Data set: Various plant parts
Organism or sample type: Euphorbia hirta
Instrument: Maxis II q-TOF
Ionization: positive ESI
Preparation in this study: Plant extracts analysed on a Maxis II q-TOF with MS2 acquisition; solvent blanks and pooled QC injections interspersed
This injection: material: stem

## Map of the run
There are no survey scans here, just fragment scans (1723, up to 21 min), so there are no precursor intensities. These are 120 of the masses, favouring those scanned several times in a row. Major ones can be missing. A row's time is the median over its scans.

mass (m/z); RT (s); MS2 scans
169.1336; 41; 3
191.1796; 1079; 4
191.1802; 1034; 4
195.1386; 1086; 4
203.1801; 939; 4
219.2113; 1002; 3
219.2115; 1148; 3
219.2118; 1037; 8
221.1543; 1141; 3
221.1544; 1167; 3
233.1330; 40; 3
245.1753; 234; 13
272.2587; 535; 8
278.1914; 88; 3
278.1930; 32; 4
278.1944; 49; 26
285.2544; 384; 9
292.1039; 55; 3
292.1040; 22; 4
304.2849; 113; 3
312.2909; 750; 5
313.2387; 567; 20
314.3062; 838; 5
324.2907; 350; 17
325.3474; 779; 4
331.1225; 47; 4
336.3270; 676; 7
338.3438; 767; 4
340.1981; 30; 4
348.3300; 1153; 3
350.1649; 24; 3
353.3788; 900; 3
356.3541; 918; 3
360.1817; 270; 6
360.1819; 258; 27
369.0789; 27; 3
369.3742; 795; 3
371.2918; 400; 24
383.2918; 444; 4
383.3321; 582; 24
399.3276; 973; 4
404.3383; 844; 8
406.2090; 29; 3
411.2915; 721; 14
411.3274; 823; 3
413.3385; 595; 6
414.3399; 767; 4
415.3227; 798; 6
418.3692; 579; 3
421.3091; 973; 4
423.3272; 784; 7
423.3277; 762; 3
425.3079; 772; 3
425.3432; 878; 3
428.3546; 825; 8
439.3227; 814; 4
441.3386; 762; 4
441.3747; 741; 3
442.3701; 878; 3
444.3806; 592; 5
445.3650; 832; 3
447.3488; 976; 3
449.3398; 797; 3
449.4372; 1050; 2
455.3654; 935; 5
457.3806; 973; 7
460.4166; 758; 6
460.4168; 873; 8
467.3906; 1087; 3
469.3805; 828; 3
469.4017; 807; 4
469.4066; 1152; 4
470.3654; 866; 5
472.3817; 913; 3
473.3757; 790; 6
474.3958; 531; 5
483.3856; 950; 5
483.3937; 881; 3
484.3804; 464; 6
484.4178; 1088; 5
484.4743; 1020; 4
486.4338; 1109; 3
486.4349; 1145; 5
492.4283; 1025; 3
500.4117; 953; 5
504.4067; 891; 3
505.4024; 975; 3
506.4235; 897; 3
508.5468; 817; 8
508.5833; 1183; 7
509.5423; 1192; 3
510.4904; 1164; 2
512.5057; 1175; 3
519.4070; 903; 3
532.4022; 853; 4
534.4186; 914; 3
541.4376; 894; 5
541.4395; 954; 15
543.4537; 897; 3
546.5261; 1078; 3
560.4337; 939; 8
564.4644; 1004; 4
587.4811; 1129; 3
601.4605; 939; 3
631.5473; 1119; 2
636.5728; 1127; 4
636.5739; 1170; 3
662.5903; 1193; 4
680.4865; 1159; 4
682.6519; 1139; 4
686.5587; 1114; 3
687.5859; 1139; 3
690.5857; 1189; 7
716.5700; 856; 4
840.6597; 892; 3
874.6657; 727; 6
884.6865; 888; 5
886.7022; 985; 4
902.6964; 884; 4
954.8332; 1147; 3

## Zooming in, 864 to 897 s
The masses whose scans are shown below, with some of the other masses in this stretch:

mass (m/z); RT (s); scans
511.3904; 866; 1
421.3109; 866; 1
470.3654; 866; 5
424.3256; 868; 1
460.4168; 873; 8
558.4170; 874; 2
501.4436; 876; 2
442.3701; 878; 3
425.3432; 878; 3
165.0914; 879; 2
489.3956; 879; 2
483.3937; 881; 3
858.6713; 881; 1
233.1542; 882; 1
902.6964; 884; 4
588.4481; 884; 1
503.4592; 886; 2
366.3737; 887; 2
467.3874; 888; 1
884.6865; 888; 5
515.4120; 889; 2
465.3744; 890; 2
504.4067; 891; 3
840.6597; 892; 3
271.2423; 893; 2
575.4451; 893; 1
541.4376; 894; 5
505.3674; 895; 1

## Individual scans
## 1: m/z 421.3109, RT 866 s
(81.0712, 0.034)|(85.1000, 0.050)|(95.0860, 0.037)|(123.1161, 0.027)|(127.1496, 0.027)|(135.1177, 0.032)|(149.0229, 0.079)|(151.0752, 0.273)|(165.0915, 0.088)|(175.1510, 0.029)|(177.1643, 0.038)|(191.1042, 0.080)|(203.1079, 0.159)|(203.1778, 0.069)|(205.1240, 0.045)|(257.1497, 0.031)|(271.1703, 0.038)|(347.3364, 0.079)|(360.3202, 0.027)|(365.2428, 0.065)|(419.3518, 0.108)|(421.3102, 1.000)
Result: Ion formula probably C29H41O2+. This ion alone may not settle the call.

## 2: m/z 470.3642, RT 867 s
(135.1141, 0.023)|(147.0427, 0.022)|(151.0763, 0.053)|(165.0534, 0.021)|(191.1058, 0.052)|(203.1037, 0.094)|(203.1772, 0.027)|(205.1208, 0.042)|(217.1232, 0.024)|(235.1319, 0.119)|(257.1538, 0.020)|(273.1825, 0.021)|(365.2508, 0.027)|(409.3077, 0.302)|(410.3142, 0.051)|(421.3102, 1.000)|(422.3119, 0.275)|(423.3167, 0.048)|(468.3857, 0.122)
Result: Candidate ion formulas, none certain: C30H48NO3+, score 0.61. Top candidate: [M+H]+ of C30H47NO3. Assuming C30H48NO3+: peaks explained: 421.3102 C29H41O2+, 409.3077 C28H41O2+, 235.1319 C14H19O3+, 205.1208 C13H17O2+, 191.1058 C12H15O2+.

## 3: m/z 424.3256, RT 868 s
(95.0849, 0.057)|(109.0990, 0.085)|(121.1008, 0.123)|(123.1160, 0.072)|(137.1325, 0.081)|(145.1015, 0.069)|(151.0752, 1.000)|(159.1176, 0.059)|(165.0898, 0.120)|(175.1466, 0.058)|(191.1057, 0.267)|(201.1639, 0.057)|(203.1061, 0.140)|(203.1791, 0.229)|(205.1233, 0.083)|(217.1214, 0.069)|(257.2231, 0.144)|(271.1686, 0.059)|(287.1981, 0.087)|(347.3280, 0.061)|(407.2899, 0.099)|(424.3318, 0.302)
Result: Candidate ion formulas, none certain: C25H46NO2S+, score 0.73. Top candidate: [M+H]+ of C25H45NO2S. Assuming C25H46NO2S+: peaks explained: 347.3280 C24H43O+, 217.1214 C14H17O2+, 203.1791 C15H23+, 203.1061 C13H15O2+, 201.1639 C15H21+, 191.1057 C12H15O2+, 175.1466 C13H19+, 165.0898 C10H13O2+, 151.0752 C9H11O2+, 145.1015 C11H13+, 137.1325 C10H17+, 95.0849 C7H11+.

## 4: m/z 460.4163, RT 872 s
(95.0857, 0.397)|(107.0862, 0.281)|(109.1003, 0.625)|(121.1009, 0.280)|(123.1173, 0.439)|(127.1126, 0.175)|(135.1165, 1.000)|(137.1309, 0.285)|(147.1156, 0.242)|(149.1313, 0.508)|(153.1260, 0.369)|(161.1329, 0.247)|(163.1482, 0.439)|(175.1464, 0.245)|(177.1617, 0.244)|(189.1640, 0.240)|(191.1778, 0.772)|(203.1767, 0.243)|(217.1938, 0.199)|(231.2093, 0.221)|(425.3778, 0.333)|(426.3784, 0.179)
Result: Likely formula C30H50O2 ([M+NH4]+, ion C30H54NO2+). Likely class: Prenol lipids.
Peak formulas, by exact mass: 95.0857 = C7H11+; 109.1003 = C8H13+; 147.1156 = C11H15+; 153.1260 = C10H17O+; 163.1482 = C12H19+; 189.1640 = C14H21+; 191.1778 = C14H23+; 217.1938 = C16H25+; 231.2093 = C17H27+; 425.3778 = C30H49O+ loss of H2O + NH3
Ranked candidates for C30H50O2 [M+NH4]+: diepoxysqualene, CC(=CCCC=C(C)CCC=C(C)CCC1OC1(C)C)CCC=C(C)CCC1OC1(C)C, p=0.10; CC(=CCCC=C(C)CCC1OC1(C)C)CCC=C(C)CCC=C(C)CCC1OC1(C)C, p=0.04; Lup-20(29)-ene-2alpha,3beta-diol, C=C(C)C1CCC2(C)CCC3(C)C(CCC4C5(C)CC(O)C(O)C(C)(C)C5CCC43C)C12, p=0.03; other, p=0.83

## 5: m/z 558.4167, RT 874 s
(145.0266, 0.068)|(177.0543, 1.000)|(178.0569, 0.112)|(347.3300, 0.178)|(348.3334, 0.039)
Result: Ion formula probably C32H57NNaO5+. This ion alone may not settle the call.
Peak formulas, by exact mass: 177.0543 = C10H9O3+; 347.3300 = C24H43O+

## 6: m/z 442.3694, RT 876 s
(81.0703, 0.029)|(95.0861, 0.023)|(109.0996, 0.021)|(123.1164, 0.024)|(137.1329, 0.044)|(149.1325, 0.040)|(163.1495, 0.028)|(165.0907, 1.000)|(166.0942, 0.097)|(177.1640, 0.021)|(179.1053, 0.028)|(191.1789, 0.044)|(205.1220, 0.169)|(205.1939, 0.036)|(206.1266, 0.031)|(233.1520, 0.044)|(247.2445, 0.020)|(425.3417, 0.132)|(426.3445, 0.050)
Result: Composition C29H48NO2+; not identified further.
Peak formulas, by exact mass: 137.1329 = C10H17+; 165.0907 = C10H13O2+; 191.1789 = C14H23+; 205.1220 = C13H17O2+; 233.1520 = C15H21O2+; 425.3417 = C29H45O2+ loss of NH3

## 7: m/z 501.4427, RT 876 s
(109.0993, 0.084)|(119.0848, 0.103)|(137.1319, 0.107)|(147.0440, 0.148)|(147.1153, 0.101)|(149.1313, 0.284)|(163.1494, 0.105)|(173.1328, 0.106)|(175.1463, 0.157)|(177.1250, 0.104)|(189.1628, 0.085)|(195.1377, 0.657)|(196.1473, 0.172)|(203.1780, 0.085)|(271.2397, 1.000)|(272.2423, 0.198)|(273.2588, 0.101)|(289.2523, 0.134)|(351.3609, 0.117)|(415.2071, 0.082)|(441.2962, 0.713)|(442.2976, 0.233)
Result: Ion formula probably C32H57N2O2+.
Peak formulas, by exact mass: 119.0848 = C9H11+; 137.1319 = C10H17+; 147.0440 = C9H7O2+; 147.1153 = C11H15+; 173.1328 = C13H17+; 189.1628 = C14H21+; 195.1377 = C12H19O2+; 203.1780 = C15H23+; 271.2397 = C20H31+; 289.2523 = C20H33O+; 351.3609 = C24H47O+ loss of C8H10N2O
Ranked candidates: C=C(CNCCO)C1CCC2(CO)CCC3(C)C(CCC4C5(C)CCC(N)C(C)(C)C5CCC43C)C12 as [M+H]+, p=0.14; C=C(C)C1CCC2(COC(C)=O)CCC3(C)C(CCC4C5(C)CCC(N)C(C)(C)C5CCC43C)C12 as [M+NH4]+, p=0.04; other, p=0.82

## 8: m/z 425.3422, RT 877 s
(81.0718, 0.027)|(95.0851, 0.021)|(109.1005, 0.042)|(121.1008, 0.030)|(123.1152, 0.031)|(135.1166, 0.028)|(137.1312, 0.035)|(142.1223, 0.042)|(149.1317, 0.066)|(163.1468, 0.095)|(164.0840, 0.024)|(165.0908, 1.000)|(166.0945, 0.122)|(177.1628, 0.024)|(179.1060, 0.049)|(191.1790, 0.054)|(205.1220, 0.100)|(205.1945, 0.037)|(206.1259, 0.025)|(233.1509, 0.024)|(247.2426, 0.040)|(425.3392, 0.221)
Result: Composition C29H45O2+; not identified further. Likely class: Prenol lipids.
Peak formulas, by exact mass: 109.1005 = C8H13+; 163.1468 = C12H19+; 165.0908 = C10H13O2+; 179.1060 = C11H15O2+; 191.1790 = C14H23+; 205.1220 = C13H17O2+; 425.3392 = C29H45O2+ precursor

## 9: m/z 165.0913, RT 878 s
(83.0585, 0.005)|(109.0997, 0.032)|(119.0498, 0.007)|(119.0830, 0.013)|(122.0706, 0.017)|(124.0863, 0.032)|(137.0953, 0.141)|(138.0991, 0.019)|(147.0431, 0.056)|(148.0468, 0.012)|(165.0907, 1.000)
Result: Composition C10H13O2+; not identified further. A better scan would help confirm this.

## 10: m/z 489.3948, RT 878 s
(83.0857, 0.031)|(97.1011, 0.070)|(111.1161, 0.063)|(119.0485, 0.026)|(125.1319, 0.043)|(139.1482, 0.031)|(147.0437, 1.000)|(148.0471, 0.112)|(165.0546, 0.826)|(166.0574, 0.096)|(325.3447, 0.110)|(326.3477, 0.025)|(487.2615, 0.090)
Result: Composition C31H53O4+; not identified further.
Peak formulas, by exact mass: 97.1011 = C7H13+; 111.1161 = C8H15+; 125.1319 = C9H17+; 147.0437 = C9H7O2+; 165.0546 = C9H9O3+; 325.3447 = C22H45O+ loss of C9H8O3

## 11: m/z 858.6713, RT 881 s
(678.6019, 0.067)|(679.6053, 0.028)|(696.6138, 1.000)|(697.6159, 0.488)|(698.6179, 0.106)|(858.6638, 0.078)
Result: A weak lead: HexCer 42:2;O5, C48H91NO11, [M+H]+. A better scan would help confirm this.
Peak formulas, by exact mass: 678.6019 = C42H80NO5+ loss of C6H12O6; 696.6138 = C42H82NO6+ loss of C6H10O5; 858.6638 = C48H92NO11+ precursor

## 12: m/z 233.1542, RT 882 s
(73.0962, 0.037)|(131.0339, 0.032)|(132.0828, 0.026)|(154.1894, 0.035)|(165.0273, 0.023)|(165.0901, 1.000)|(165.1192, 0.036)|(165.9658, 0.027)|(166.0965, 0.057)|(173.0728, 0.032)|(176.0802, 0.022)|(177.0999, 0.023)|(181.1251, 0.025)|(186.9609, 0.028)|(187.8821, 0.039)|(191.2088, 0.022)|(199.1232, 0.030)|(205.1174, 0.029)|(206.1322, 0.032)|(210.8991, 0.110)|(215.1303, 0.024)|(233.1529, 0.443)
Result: Composition C15H21O2+; not identified further. A better scan would help confirm this.
Peak formulas, by exact mass: 165.0901 = C10H13O2+ loss of C5H8; 233.1529 = C15H21O2+ precursor

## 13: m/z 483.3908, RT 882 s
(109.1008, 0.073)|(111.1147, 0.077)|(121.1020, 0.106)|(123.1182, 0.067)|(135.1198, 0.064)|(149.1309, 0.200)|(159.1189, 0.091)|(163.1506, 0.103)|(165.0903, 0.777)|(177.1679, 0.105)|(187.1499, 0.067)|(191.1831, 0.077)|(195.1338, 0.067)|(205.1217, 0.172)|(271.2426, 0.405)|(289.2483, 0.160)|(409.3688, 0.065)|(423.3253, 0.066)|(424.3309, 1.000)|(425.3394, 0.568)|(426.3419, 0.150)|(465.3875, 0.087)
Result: Low-mass fragments fit 109.1008 C8H13+.

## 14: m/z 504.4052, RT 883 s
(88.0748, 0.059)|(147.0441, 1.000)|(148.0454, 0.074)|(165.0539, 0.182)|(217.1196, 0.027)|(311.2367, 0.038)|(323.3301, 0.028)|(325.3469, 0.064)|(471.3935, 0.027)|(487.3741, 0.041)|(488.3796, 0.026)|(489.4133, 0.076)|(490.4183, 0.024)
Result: Likely formula C31H50O4 ([M+NH4]+, ion C31H54NO4+). A better scan would help confirm this.
Peak formulas, by exact mass: 147.0441 = C9H7O2+; 165.0539 = C9H9O3+; 325.3469 = C22H45O+ loss of C9H9NO3; 487.3741 = C31H51O4+ loss of NH3

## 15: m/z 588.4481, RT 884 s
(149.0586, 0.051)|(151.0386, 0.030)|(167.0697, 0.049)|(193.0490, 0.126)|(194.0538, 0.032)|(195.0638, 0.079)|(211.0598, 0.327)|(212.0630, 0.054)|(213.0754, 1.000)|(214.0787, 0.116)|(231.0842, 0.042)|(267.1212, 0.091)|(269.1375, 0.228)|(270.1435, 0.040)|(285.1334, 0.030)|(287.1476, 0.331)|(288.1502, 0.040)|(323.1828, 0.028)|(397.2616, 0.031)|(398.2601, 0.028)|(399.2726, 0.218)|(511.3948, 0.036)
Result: Likely formula C32H58O8 ([M+NH4]+, ion C32H62NO8+).
Peak formulas, by exact mass: 149.0586 = C9H9O2+; 167.0697 = C9H11O3+; 193.0490 = C10H9O4+; 195.0638 = C10H11O4+; 211.0598 = C10H11O5+; 213.0754 = C10H13O5+; 231.0842 = C10H15O6+; 267.1212 = C14H19O5+; 269.1375 = C14H21O5+; 287.1476 = C14H23O6+; 399.2726 = C22H39O6+ loss of C10H23NO2
Ranked candidates for C32H58O8 [M+NH4]+: tris(2-ethylhexyl) 2-acetyloxypropane-1,2,3-tricarboxylate, CCCCC(CC)COC(=O)CC(CC(=O)OCC(CC)CCCC)(OC(C)=O)C(=O)OCC(CC)CCCC, p=0.29; other, p=0.71

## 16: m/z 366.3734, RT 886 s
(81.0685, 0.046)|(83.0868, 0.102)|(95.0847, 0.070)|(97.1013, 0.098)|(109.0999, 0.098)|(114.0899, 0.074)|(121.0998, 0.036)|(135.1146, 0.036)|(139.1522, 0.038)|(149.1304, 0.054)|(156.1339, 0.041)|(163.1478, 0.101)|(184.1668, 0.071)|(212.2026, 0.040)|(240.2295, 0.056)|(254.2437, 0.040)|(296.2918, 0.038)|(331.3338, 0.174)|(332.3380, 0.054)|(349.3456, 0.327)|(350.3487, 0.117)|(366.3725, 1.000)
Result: Composition C24H48NO+; not identified further. A better scan would help confirm this.
Peak formulas, by exact mass: 95.0847 = C7H11+; 97.1013 = C7H13+; 109.0999 = C8H13+; 163.1478 = C12H19+; 331.3338 = C24H43+ loss of H2O + NH3; 349.3456 = C24H45O+ loss of NH3; 366.3725 = C24H48NO+ precursor

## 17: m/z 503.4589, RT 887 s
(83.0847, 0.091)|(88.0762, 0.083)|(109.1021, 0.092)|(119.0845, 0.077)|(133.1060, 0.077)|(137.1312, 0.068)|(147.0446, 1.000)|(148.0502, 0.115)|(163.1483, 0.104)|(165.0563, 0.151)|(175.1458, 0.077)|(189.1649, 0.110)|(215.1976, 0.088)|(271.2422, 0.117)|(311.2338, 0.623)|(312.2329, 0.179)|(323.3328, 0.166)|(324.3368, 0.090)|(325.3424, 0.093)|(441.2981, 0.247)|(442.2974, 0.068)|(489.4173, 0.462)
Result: Ion formula probably C32H59N2O2+. This ion alone may not settle the call.

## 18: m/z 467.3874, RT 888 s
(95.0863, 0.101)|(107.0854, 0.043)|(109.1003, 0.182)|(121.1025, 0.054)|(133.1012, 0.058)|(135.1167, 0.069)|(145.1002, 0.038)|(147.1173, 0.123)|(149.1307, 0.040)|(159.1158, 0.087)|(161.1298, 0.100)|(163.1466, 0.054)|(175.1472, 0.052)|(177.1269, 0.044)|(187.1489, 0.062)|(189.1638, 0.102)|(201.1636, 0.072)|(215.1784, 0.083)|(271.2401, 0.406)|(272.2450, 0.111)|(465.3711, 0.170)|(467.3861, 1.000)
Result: Ion formula probably C32H51O2+. A better scan would help confirm this.
Peak formulas, by exact mass: 107.0854 = C8H11+; 109.1003 = C8H13+; 133.1012 = C10H13+; 145.1002 = C11H13+; 147.1173 = C11H15+; 159.1158 = C12H15+; 163.1466 = C12H19+; 175.1472 = C13H19+; 177.1269 = C12H17O+; 189.1638 = C14H21+; 201.1636 = C15H21+; 215.1784 = C16H23+; 271.2401 = C20H31+ loss of C12H20O2; 467.3861 = C32H51O2+ precursor

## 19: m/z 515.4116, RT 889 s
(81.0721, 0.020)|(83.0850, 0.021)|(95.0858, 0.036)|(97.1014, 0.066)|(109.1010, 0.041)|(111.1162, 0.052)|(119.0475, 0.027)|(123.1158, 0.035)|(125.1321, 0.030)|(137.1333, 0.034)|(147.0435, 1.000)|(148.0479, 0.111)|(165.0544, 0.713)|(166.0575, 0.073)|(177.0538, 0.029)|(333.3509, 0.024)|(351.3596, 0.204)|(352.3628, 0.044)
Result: Composition C33H55O4+; not identified further.
Peak formulas, by exact mass: 97.1014 = C7H13+; 109.1010 = C8H13+; 111.1162 = C8H15+; 147.0435 = C9H7O2+; 165.0544 = C9H9O3+; 351.3596 = C24H47O+ loss of C9H8O3

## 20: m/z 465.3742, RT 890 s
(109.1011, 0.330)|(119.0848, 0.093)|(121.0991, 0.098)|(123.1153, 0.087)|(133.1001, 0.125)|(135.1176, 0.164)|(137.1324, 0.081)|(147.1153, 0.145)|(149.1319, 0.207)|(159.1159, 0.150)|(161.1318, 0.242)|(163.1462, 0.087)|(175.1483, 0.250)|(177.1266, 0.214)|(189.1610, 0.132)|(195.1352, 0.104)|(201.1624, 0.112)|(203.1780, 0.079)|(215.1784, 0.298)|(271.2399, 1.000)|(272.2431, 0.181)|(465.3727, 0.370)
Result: Ion formula probably C32H49O2+.
Peak formulas, by exact mass: 109.1011 = C8H13+; 119.0848 = C9H11+; 133.1001 = C10H13+; 137.1324 = C10H17+; 147.1153 = C11H15+; 159.1159 = C12H15+; 161.1318 = C12H17+; 175.1483 = C13H19+; 177.1266 = C12H17O+; 201.1624 = C15H21+; 203.1780 = C15H23+; 215.1784 = C16H23+; 271.2399 = C20H31+ loss of C12H18O2; 465.3727 = C32H49O2+ precursor

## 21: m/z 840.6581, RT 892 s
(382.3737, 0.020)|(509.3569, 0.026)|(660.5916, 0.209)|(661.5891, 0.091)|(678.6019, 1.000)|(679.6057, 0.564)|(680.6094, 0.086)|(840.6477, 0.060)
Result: Likely the lipid HexCer 42:3;O4 (C48H89NO10, [M+H]+).
Peak formulas, by exact mass: 660.5916 = C42H78NO4+ loss of C6H12O6; 661.5891 = C46H77O2+; 678.6019 = C42H80NO5+ loss of C6H10O5; 840.6477 = C48H90NO10+ precursor

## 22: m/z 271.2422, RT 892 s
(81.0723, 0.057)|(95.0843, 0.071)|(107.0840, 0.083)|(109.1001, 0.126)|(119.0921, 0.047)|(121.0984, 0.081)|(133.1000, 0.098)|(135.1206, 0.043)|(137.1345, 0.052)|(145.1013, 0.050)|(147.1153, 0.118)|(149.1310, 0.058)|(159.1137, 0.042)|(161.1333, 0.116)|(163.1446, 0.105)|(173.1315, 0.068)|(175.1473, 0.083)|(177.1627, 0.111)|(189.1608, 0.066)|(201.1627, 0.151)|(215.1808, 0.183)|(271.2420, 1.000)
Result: Ion formula probably C20H31+. A better scan would help confirm this.

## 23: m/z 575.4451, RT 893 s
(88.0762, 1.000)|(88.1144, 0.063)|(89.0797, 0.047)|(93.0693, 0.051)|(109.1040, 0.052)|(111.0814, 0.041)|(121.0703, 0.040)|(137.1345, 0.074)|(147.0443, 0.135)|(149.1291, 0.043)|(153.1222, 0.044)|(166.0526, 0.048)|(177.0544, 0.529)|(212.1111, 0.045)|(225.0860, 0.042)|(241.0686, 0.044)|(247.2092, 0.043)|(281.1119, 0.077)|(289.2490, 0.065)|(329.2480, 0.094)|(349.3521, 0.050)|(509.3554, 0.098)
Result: Low-mass fragments fit 93.0693 C7H9+, 88.0762 C4H10NO+.

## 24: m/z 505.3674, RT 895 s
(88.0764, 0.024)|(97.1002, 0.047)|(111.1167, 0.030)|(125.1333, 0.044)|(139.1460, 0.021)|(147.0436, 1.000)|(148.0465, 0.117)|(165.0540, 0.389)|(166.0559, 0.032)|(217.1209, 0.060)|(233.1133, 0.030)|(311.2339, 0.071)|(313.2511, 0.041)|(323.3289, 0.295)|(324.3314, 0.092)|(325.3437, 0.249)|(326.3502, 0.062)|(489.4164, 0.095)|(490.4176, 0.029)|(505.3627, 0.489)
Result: Ion formula probably C32H50NaO3+. This ion alone may not settle the call.
Peak formulas, by exact mass: 97.1002 = C7H13+; 147.0436 = C9H7O2+; 165.0540 = C9H9O3+; 217.1209 = C14H17O2+; 313.2511 = C22H33O+ loss of C10H17NaO2; 323.3289 = C22H43O+ loss of C10H7NaO2; 325.3437 = C22H45O+ loss of C10H5NaO2

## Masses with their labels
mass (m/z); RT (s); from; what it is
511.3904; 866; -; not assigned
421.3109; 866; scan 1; tentatively C29H41O2+
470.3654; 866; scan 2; not assigned
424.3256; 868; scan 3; not assigned
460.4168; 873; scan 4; probably C30H50O2 [M+NH4]+
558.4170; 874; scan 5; tentatively C32H57NNaO5+
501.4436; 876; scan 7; tentatively C32H57N2O2+
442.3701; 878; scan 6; C29H48NO2+
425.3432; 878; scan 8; C29H45O2+
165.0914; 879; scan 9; probably C10H13O2+
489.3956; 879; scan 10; C31H53O4+
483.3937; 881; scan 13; not assigned
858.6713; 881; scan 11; tentatively HexCer 42:2;O5, C48H91NO11 [M+H]+
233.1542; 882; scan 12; probably C15H21O2+
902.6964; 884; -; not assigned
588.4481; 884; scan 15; probably C32H58O8 [M+NH4]+
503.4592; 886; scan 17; tentatively C32H59N2O2+
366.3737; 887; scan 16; probably C24H48NO+
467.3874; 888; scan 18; tentatively C32H51O2+
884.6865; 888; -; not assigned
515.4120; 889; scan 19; C33H55O4+
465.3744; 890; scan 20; tentatively C32H49O2+
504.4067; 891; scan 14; probably C31H50O4 [M+NH4]+
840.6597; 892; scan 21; likely HexCer 42:3;O4, C48H89NO10 [M+H]+
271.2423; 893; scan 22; tentatively C20H31+
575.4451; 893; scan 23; not assigned
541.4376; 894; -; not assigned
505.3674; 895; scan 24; tentatively C32H50NaO3+